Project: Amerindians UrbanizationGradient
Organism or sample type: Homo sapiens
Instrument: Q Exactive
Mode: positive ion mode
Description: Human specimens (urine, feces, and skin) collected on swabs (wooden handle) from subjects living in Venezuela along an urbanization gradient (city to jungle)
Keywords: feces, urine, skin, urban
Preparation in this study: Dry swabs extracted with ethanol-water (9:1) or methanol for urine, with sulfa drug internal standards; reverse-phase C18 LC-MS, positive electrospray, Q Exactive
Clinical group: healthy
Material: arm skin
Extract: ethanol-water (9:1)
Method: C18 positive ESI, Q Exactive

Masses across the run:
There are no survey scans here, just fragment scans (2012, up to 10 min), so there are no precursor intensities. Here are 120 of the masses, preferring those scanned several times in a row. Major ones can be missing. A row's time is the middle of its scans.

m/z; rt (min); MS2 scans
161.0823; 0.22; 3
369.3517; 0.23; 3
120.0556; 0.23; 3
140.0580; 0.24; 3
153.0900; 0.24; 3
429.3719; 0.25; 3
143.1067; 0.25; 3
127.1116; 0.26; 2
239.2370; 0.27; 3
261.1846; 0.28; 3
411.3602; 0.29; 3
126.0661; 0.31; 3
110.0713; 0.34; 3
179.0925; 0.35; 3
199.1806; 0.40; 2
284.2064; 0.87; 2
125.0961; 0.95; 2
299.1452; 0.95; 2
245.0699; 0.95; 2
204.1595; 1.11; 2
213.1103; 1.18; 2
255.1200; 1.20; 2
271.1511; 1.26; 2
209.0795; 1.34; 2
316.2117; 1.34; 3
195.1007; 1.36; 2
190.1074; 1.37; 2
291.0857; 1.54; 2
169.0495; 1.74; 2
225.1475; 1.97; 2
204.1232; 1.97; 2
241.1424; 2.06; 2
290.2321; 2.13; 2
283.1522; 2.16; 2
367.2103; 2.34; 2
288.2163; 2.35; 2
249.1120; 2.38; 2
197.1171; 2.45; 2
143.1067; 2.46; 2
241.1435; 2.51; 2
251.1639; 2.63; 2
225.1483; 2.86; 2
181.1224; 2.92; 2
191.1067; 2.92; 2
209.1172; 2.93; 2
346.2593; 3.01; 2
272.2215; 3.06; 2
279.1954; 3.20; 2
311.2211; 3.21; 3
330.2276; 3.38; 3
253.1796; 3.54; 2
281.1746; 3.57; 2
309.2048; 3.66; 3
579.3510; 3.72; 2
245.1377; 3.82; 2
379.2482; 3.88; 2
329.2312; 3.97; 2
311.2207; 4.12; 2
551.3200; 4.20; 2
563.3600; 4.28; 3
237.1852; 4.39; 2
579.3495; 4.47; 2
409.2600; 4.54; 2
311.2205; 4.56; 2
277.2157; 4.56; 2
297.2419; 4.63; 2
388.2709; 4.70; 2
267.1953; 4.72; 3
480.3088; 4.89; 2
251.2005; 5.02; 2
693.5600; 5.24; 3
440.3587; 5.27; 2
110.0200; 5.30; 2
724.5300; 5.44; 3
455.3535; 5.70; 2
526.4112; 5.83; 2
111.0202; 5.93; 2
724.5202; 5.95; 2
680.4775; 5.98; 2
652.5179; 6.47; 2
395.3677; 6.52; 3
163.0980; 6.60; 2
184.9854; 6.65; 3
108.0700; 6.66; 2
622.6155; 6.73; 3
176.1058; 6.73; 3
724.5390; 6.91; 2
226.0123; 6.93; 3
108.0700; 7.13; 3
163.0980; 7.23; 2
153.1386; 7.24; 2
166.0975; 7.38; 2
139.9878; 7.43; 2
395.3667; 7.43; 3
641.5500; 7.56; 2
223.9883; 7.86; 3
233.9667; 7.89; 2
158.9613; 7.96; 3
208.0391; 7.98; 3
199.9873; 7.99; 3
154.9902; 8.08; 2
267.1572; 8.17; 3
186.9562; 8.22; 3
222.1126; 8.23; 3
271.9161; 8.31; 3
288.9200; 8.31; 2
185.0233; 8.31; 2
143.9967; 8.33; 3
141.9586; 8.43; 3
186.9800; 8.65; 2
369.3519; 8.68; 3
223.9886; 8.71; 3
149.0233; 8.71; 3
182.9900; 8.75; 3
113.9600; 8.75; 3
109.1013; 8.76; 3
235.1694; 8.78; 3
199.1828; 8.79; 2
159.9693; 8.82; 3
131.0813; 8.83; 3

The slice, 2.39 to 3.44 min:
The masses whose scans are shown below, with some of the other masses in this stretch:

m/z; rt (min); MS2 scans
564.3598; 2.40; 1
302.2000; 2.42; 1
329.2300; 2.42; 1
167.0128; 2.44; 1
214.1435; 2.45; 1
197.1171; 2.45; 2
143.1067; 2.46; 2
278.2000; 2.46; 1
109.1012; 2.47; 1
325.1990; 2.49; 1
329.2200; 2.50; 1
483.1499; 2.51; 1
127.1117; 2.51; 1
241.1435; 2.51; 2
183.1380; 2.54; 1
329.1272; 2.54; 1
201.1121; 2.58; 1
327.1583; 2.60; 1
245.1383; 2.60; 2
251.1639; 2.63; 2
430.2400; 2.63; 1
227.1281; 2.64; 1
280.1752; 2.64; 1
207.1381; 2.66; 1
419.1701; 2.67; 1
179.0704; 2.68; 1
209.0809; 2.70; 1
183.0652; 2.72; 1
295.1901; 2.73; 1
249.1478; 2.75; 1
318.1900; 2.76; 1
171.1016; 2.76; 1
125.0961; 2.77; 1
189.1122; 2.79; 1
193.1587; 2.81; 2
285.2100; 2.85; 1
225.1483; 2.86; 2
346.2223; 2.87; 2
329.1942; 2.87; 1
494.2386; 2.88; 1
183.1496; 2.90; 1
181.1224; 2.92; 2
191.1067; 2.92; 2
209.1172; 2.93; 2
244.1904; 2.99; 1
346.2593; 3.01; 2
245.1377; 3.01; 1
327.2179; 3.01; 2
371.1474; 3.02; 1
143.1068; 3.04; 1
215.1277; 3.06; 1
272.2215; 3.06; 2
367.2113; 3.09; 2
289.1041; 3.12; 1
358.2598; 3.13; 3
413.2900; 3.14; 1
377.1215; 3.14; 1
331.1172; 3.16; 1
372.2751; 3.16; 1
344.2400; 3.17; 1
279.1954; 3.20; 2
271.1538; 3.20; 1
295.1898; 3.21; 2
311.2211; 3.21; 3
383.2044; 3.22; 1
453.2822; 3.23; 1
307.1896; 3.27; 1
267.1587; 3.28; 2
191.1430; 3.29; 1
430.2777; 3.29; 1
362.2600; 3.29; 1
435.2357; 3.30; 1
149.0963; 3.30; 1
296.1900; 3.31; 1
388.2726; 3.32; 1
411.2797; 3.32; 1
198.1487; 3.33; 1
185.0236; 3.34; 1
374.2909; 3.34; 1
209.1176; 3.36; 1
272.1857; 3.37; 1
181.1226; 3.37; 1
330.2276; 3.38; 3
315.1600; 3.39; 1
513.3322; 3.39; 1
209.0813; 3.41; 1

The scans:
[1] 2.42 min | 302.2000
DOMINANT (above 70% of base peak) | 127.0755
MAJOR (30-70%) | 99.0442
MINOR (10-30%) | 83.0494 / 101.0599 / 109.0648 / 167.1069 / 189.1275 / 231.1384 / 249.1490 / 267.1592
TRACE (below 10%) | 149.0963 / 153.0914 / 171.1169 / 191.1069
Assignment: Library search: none. Formula: undetermined. By mass alone: 101.0599 C5H9O2+, 99.0442 C5H7O2+, 83.0494 C5H7O+.

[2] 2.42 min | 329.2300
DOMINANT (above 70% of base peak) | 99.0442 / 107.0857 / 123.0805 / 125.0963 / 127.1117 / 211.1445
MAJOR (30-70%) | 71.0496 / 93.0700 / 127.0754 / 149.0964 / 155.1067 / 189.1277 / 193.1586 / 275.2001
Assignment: Ion C18H33O5+, likely [M+H]+ of C18H32O5; structure open. Confidence 0.82.
Assigned peaks:
  71.0496 C4H7O+
  93.0700 C7H9+
  99.0442 C5H7O2+
  107.0857 C8H11+
  127.0754 C7H11O2+
  127.1117 C8H15O+
  149.0964 C10H13O+
  155.1067 C9H15O2+
  193.1586 C13H21O+
  275.2001 C18H27O2+

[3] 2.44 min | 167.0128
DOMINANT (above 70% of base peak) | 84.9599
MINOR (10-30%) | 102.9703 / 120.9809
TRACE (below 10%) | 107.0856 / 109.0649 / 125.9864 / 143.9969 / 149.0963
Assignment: Likely inorganic or metal-containing ion. Confidence 0.80.

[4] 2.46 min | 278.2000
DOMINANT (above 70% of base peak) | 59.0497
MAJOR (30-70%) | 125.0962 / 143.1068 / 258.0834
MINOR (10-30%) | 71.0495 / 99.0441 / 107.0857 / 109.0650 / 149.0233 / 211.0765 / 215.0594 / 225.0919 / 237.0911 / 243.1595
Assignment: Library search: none. Formula: undetermined. By mass alone: 71.0495 C4H7O+, 59.0497 C3H7O+.

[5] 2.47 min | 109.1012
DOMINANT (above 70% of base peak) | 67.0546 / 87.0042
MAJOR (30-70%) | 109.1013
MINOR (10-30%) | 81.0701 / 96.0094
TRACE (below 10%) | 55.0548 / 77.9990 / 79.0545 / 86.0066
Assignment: Composition C8H13+; not identified further.

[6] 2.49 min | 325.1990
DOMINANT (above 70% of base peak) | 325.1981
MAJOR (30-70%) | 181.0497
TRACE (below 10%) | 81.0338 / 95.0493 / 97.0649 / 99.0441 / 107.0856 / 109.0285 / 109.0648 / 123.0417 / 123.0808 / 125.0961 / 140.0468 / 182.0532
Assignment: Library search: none. Formula: undetermined. By mass alone: 107.0856 C8H11+, 97.0649 C6H9O+, 95.0493 C6H7O+, 81.0338 C5H5O+.

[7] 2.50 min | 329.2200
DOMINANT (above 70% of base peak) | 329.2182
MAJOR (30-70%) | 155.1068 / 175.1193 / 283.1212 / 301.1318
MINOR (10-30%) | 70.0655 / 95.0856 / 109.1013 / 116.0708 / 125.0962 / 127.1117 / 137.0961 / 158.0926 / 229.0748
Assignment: Ion formula probably C15H29N4O4+. Confidence 0.74.
Assigned peaks:
  70.0655 C4H8N+
  95.0856 C7H11+
  109.1013 C8H13+
  116.0708 C5H10NO2+
  127.1117 C8H15O+
  137.0961 C9H13O+
  155.1068 C9H15O2+
  158.0926 C6H12N3O2+
  175.1193 C6H15N4O2+
  329.2182 precursor

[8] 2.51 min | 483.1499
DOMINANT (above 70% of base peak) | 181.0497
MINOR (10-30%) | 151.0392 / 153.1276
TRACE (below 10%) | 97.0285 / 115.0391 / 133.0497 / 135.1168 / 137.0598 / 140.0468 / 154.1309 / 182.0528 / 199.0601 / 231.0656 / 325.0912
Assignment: Ion C22H27O12+, likely [M+H]+ of C22H26O12; structure open. Confidence 1.00.
Assigned peaks:
  97.0285 C5H5O2+
  115.0391 C5H7O3+
  133.0497 C5H9O4+
  137.0598 C8H9O2+
  151.0392 C8H7O3+
  153.1276 C10H17O+
  181.0497 C9H9O4+
  199.0601 C9H11O5+
  231.0656 C13H11O4+
  325.0912 C15H17O8+
Structure candidates for C22H26O12 [M+H]+, most likely first:
  COc1cc(OC2OC(COC(=O)c3cc(OC)c(O)c(OC)c3)C(O)C(O)C2O)ccc1O, p=0.13
  4-Hydroxy-2-methoxyphenol 1-O-(6-O-syringoyl)glucoside, COc1cc(O)ccc1OC1OC(COC(=O)c2cc(OC)c(O)c(OC)c2)C(O)C(O)C1O, p=0.07
  none of these, p=0.80

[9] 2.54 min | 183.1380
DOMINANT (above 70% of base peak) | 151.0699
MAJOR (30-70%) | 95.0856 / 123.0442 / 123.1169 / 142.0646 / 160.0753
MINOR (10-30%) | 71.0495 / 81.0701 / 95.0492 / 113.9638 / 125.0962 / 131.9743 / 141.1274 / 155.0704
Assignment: Ion C11H19O2+, likely [M+H]+ of C11H18O2; structure open. Some main peaks are unassigned, so the spectrum may be mixed.

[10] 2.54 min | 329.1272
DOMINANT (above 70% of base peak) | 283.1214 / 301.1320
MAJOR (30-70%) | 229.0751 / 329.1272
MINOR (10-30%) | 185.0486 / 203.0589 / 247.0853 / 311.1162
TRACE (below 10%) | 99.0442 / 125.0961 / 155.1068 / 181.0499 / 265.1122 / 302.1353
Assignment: Likely metal adduct ion. This scan alone may not settle the call. Confidence 0.77.

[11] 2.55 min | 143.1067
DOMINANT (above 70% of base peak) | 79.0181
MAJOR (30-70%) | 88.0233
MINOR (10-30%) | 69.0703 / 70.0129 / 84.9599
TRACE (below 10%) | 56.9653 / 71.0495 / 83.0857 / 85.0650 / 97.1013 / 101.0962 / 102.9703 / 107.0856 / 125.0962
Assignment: Ion C8H15O2+, likely [M+H]+ of C8H14O2; structure open. Some main peaks are unassigned, so the spectrum may be mixed.

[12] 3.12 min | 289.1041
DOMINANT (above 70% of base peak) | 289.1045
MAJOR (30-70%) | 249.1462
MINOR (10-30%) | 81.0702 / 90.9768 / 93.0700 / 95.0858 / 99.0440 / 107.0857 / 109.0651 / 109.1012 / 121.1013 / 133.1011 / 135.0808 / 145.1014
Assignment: Ion C14H18NaO5+, likely [M+Na]+ of C14H18O5; structure open. Confidence 0.80.
Assigned peaks:
  81.0702 C6H9+
  93.0700 C7H9+
  95.0858 C7H11+
  99.0440 C5H7O2+
  107.0857 C8H11+
  109.0651 C7H9O+
  109.1012 C8H13+
  135.0808 C9H11O+
  145.1014 C11H13+
  289.1045 precursor

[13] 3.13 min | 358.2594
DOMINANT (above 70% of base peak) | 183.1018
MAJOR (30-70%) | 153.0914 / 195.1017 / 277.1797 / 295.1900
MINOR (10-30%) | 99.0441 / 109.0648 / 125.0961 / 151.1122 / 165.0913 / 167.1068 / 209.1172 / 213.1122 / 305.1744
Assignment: Ion C19H36NO5+, likely [M+NH4]+ of C19H32O5; structure open. Confidence 0.82.
Assigned peaks:
  99.0441 C5H7O2+
  109.0648 C7H9O+
  151.1122 C10H15O+
  153.0914 C9H13O2+
  165.0913 C10H13O2+
  167.1068 C10H15O2+
  183.1018 C10H15O3+
  195.1017 C11H15O3+
  213.1122 C11H17O4+
  277.1797 C17H25O3+
  295.1900 C17H27O4+

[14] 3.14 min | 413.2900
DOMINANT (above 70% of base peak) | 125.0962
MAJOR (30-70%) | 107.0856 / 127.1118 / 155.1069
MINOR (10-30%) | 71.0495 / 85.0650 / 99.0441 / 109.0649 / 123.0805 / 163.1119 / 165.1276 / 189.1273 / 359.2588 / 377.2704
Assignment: Ion formula probably C23H41O6+. Confidence 0.64.
Assigned peaks:
  71.0495 C4H7O+
  85.0650 C5H9O+
  99.0441 C5H7O2+
  107.0856 C8H11+
  109.0649 C7H9O+
  127.1118 C8H15O+
  155.1069 C9H15O2+
  163.1119 C11H15O+
  165.1276 C11H17O+
  189.1273 C13H17O+
  359.2588 C23H35O3+
  377.2704 C23H37O4+

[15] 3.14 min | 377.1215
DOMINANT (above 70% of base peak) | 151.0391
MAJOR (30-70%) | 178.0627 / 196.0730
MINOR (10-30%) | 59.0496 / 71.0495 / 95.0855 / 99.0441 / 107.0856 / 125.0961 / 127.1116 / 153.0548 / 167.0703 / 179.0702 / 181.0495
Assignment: Ion C19H21O8+, likely [M+H]+ of C19H20O8; structure open. Confidence 0.81.
Assigned peaks:
  59.0496 C3H7O+
  71.0495 C4H7O+
  95.0855 C7H11+
  99.0441 C5H7O2+
  107.0856 C8H11+
  127.1116 C8H15O+
  151.0391 C8H7O3+
  153.0548 C8H9O3+
  167.0703 C9H11O3+
  178.0627 C10H10O3+•
  179.0702 C10H11O3+
  181.0495 C9H9O4+
  196.0730 C10H12O4+•

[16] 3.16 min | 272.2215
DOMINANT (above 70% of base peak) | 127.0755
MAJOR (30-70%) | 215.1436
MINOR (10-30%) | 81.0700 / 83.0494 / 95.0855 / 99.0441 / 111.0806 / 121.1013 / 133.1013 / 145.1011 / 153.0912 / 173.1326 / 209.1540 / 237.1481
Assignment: Ion C15H30NO3+, likely [M+NH4]+ of C15H26O3; structure open. Confidence 0.81.
Assigned peaks:
  81.0700 C6H9+
  83.0494 C5H7O+
  95.0855 C7H11+
  99.0441 C5H7O2+
  111.0806 C7H11O+
  127.0755 C7H11O2+
  145.1011 C11H13+
  173.1326 C13H17+
  209.1540 C13H21O2+

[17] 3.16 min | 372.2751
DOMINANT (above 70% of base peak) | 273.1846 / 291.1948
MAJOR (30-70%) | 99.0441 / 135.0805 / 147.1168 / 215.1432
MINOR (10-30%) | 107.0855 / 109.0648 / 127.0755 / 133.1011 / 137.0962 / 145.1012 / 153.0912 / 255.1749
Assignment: Ion C20H38NO5+, likely [M+NH4]+ of C20H34O5; structure open. This scan alone may not settle the call. Confidence 0.78.
Assigned peaks:
  99.0441 C5H7O2+
  107.0855 C8H11+
  109.0648 C7H9O+
  127.0755 C7H11O2+
  135.0805 C9H11O+
  137.0962 C9H13O+
  145.1012 C11H13+
  147.1168 C11H15+
  153.0912 C9H13O2+
  255.1749 C18H23O+
  273.1846 C18H25O2+
  291.1948 C18H27O3+

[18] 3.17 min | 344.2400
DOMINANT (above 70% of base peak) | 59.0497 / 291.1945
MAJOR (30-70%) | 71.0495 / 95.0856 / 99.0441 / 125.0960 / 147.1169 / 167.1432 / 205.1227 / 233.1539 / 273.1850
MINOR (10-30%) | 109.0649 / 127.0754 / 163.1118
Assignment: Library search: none. Formula: undetermined. By mass alone: 147.1169 C11H15+, 95.0856 C7H11+, 71.0495 C4H7O+, 59.0497 C3H7O+.

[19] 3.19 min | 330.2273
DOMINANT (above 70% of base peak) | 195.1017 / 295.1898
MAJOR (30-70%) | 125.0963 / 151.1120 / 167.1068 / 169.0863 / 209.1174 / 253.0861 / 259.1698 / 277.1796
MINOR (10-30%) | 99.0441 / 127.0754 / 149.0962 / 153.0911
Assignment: Ion formula probably C17H32NO5+. Confidence 0.63.
Assigned peaks:
  99.0441 C5H7O2+
  127.0754 C7H11O2+
  149.0962 C10H13O+
  151.1120 C10H15O+
  153.0911 C9H13O2+
  167.1068 C10H15O2+
  169.0863 C9H13O3+
  259.1698 C17H23O2+
  277.1796 C17H25O3+
  295.1898 C17H27O4+

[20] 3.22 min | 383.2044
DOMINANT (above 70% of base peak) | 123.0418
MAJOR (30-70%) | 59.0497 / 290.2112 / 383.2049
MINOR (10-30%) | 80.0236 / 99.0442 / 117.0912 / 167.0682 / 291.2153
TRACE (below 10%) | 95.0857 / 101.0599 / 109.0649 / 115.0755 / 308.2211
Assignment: Ion C18H32NaO7+, likely [M+Na]+ of C18H32O7; structure open. Another ion of the same compound would help confirm this. Confidence 0.84.
Assigned peaks:
  59.0497 C3H7O+
  95.0857 C7H11+
  99.0442 C5H7O2+
  101.0599 C5H9O2+
  109.0649 C7H9O+
  115.0755 C6H11O2+
  117.0912 C6H13O2+
  123.0418 C5H8NaO2+
  167.0682 C7H12NaO3+
  383.2049 precursor

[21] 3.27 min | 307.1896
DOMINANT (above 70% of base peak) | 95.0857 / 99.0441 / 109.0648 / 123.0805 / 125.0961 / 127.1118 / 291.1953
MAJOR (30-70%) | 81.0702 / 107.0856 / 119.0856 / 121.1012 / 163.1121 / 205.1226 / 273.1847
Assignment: Ion formula probably C18H27O4+. Confidence 0.77.
Assigned peaks:
  81.0702 C6H9+
  95.0857 C7H11+
  99.0441 C5H7O2+
  107.0856 C8H11+
  109.0648 C7H9O+
  119.0856 C9H11+
  127.1118 C8H15O+
  163.1121 C11H15O+
  205.1226 C13H17O2+

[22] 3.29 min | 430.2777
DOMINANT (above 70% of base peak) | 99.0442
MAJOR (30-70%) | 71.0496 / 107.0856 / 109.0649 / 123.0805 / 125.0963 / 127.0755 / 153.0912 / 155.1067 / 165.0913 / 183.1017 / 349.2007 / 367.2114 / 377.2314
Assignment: Ion C22H40NO7+, likely [M+NH4]+ of C22H36O7; structure open. This scan alone may not settle the call. Confidence 0.75.
Assigned peaks:
  71.0496 C4H7O+
  99.0442 C5H7O2+
  107.0856 C8H11+
  109.0649 C7H9O+
  127.0755 C7H11O2+
  153.0912 C9H13O2+
  155.1067 C9H15O2+
  165.0913 C10H13O2+
  183.1017 C10H15O3+
  349.2007 C20H29O5+
  367.2114 C20H31O6+
  377.2314 C22H33O5+

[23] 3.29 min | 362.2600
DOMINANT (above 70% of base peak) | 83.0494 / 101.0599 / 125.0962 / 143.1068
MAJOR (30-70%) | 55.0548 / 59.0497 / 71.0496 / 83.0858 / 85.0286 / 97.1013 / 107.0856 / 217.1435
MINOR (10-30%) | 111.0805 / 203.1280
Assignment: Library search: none. Formula: undetermined. By mass alone: 107.0856 C8H11+, 101.0599 C5H9O2+, 97.1013 C7H13+, 85.0286 C4H5O2+, 83.0858 C6H11+, 83.0494 C5H7O+, 71.0496 C4H7O+, 59.0497 C3H7O+, 55.0548 C4H7+.

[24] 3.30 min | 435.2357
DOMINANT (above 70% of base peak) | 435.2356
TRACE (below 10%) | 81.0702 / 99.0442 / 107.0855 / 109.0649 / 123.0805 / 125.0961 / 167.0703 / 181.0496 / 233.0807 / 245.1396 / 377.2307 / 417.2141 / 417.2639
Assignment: Ion formula probably C22H36NaO7+. This scan alone may not settle the call. Confidence 0.71.
Assigned peaks:
  81.0702 C6H9+
  99.0442 C5H7O2+
  107.0855 C8H11+
  109.0649 C7H9O+
  167.0703 C9H11O3+
  181.0496 C9H9O4+
  233.0807 C13H13O4+
  245.1396 C12H21O5+
  435.2356 precursor

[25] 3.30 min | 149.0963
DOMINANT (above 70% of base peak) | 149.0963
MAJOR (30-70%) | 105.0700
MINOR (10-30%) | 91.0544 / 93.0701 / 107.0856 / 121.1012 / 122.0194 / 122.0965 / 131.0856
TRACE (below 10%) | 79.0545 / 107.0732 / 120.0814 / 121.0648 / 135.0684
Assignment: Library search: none. Formula: undetermined. Mass differences fit H2O to 131.0856, C2H4 to 121.0648, C2H2O to 107.0856. By mass alone: 131.0856 C10H11+, 120.0814 C8H10N+, 107.0856 C8H11+, 105.0700 C8H9+, 93.0701 C7H9+, 91.0544 C7H7+, 79.0545 C6H7+. Possible markers: 120.0814 (phenylalanine immonium), 91.0544 (benzyl or tropylium).

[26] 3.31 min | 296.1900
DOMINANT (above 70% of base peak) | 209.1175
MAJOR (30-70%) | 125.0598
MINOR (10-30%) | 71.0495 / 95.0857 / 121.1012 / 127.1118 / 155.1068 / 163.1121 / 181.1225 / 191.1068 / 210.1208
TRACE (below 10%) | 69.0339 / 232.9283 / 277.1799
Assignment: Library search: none. Formula: undetermined. By mass alone: 95.0857 C7H11+, 71.0495 C4H7O+, 69.0339 C4H5O+.

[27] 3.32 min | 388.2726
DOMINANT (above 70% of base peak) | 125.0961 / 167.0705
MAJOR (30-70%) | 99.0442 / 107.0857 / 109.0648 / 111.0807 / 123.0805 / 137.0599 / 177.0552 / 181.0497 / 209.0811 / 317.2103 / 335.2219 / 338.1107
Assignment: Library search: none. Formula: undetermined. By mass alone: 111.0807 C7H11O+, 107.0857 C8H11+, 99.0442 C5H7O2+.

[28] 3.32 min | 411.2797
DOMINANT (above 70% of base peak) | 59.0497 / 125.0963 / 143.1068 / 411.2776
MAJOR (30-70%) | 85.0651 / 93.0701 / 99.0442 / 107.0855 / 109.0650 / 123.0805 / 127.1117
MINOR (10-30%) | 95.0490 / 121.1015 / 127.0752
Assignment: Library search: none. Formula: undetermined. By mass alone: 109.0650 C7H9O+, 107.0855 C8H11+, 99.0442 C5H7O2+, 93.0701 C7H9+, 85.0651 C5H9O+, 59.0497 C3H7O+.

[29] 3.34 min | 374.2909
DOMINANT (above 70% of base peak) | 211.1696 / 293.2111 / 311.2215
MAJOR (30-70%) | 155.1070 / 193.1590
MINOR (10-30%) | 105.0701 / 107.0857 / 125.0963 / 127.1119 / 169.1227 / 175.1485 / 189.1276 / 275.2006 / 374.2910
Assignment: Ion formula probably C20H40NO5+. This scan alone may not settle the call. Confidence 0.66.
Assigned peaks:
  105.0701 C8H9+
  107.0857 C8H11+
  127.1119 C8H15O+
  155.1070 C9H15O2+
  169.1227 C10H17O2+
  175.1485 C13H19+
  189.1276 C13H17O+
  193.1590 C13H21O+
  211.1696 C13H23O2+
  275.2006 C18H27O2+
  293.2111 C18H29O3+
  311.2215 C18H31O4+
  374.2910 precursor

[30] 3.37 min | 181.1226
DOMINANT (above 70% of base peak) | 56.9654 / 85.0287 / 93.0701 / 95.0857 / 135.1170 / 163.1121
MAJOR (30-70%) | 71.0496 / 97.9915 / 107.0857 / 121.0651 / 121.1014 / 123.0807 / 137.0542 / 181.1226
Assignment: Composition C11H17O2+; not identified further. Confidence 1.00.
Assigned peaks:
  71.0496 C4H7O+
  85.0287 C4H5O2+
  93.0701 C7H9+
  95.0857 C7H11+
  107.0857 C8H11+
  121.0651 C8H9O+
  135.1170 C10H15+
  163.1121 C11H15O+
  181.1226 precursor

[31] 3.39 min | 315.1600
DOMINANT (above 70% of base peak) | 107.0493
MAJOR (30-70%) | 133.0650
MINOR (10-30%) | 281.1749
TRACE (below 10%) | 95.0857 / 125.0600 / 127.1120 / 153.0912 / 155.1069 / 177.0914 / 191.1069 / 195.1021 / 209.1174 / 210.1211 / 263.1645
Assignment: [M+H]+ of C19H22O4; a weak lead is Platyphyllonol, O=C(CCc1ccc(O)cc1)CC(O)CCc1ccc(O)cc1 or something close to it. Confidence 0.53.
Assigned peaks:
  95.0857 C7H11+
  107.0493 C7H7O+
  125.0600 C7H9O2+
  127.1120 C8H15O+
  133.0650 C9H9O+
  153.0912 C9H13O2+
  155.1069 C9H15O2+
  177.0914 C11H13O2+
  191.1069 C12H15O2+
  195.1021 C11H15O3+
  209.1174 C12H17O3+
Structure candidates for C19H22O4 [M+H]+, most likely first:
  Platyphyllonol, O=C(CCc1ccc(O)cc1)CC(O)CCc1ccc(O)cc1, p=0.14
  none of these, p=0.86

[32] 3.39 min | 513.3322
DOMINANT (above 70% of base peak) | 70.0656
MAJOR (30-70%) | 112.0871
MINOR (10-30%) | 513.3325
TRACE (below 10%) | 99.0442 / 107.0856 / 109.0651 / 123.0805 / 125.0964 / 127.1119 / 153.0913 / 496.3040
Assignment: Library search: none. Formula: undetermined. By mass alone: 70.0656 C4H8N+. Possible markers: 70.0656 (proline immonium).

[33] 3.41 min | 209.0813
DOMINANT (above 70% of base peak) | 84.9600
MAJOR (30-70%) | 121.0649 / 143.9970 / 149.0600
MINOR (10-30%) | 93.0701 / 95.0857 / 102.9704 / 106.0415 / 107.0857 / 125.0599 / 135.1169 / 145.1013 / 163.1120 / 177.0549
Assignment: Composition C11H13O4+; not identified further. This scan alone may not settle the call. Confidence 0.98.
Assigned peaks:
  93.0701 C7H9+
  95.0857 C7H11+
  106.0415 C7H6O+•
  107.0857 C8H11+
  121.0649 C8H9O+
  125.0599 C7H9O2+
  149.0600 C9H9O2+
  177.0549 C10H9O3+

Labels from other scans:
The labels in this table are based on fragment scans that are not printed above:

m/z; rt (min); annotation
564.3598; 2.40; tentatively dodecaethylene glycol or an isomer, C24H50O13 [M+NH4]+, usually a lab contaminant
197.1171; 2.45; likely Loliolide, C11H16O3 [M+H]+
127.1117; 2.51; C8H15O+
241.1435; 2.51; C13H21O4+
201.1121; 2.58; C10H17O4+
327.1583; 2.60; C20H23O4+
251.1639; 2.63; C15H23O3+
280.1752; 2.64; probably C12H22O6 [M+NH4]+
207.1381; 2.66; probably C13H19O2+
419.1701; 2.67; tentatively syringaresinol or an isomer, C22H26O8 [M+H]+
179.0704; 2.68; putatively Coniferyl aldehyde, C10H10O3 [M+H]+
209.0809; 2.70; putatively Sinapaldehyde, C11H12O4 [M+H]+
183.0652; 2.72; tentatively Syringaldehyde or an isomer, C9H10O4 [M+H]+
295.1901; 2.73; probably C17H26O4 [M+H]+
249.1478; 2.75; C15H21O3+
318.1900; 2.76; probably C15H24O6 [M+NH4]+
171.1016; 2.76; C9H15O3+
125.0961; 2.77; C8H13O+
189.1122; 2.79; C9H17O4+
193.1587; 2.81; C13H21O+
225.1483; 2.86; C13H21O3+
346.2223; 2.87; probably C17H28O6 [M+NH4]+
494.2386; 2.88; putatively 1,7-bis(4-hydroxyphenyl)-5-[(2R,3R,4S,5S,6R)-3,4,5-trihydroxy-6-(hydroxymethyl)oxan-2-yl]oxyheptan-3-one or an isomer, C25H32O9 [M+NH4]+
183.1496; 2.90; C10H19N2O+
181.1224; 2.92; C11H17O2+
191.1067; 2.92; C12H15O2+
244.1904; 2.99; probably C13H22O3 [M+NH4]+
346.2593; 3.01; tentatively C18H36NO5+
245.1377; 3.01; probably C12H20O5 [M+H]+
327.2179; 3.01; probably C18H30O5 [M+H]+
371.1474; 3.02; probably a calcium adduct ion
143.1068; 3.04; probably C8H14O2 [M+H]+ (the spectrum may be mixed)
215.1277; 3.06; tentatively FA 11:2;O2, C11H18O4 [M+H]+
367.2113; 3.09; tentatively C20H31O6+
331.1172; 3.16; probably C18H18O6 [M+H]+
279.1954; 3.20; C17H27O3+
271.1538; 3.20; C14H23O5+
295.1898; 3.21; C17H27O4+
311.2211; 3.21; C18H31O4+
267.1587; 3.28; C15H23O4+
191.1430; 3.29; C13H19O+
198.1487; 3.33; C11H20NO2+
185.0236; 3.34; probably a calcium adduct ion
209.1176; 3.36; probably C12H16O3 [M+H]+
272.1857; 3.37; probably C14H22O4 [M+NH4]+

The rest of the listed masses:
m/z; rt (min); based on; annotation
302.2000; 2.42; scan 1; unlabelled
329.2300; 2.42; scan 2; probably C18H32O5 [M+H]+
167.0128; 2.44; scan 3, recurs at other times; probably an inorganic or metal-containing ion (perhaps background, or a peak's tail)
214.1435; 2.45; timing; probably [M+NH4]+ of the molecule that gives 197.1171 (likely Loliolide)
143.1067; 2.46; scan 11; probably C8H14O2 [M+H]+ (the spectrum may be mixed)
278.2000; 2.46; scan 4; unlabelled
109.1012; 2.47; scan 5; probably C8H13+
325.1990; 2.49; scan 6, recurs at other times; unlabelled (perhaps background, or a peak's tail)
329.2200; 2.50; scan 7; tentatively C15H29N4O4+
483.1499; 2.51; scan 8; probably C22H26O12 [M+H]+
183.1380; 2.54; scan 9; probably C11H18O2 [M+H]+ (the spectrum may be mixed)
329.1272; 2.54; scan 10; probably a metal adduct ion
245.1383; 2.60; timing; probably [M+H-H2O]+ of the molecule that gives 280.1752 (C12H22O6)
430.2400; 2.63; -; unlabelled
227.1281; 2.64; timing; probably [M+H-2H2O]+ of the molecule that gives 280.1752 (C12H22O6)
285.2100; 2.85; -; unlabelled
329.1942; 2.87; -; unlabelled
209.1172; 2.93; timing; probably [M+H-2H2O]+ of the molecule that gives 245.1377 (C12H20O5)
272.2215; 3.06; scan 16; probably C15H26O3 [M+NH4]+
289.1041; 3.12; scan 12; probably C14H18O5 [M+Na]+
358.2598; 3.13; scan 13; probably C19H32O5 [M+NH4]+
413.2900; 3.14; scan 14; tentatively C23H41O6+
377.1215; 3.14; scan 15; probably C19H20O8 [M+H]+
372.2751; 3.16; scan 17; probably C20H34O5 [M+NH4]+
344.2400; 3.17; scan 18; unlabelled
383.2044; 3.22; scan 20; probably C18H32O7 [M+Na]+
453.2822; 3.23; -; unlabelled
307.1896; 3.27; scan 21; tentatively C18H27O4+
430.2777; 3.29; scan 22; probably C22H36O7 [M+NH4]+
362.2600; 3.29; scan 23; unlabelled
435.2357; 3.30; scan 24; tentatively C22H36NaO7+
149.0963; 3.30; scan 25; unlabelled
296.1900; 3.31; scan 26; unlabelled
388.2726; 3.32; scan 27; unlabelled
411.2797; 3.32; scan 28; unlabelled
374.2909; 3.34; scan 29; tentatively C20H40NO5+
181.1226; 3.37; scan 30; C11H17O2+
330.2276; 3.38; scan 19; tentatively C17H32NO5+
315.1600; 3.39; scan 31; tentatively Platyphyllonol or an isomer, C19H22O4 [M+H]+
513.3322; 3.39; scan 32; unlabelled
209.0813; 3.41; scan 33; probably C11H13O4+

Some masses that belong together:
- At 2.45 min, 2 masses probably come from one molecule, likely Loliolide (C11H16O3): 197.1171 [M+H]+ and 214.1435 [M+NH4]+.
- At 2.64 min, 3 masses probably come from one molecule, C12H22O6: 280.1752 [M+NH4]+, 245.1383 [M+H-H2O]+ and 227.1281 [M+H-2H2O]+.
- At 3.01 min, 2 masses probably come from one molecule, C12H20O5: 245.1377 [M+H]+ and 209.1172 [M+H-2H2O]+.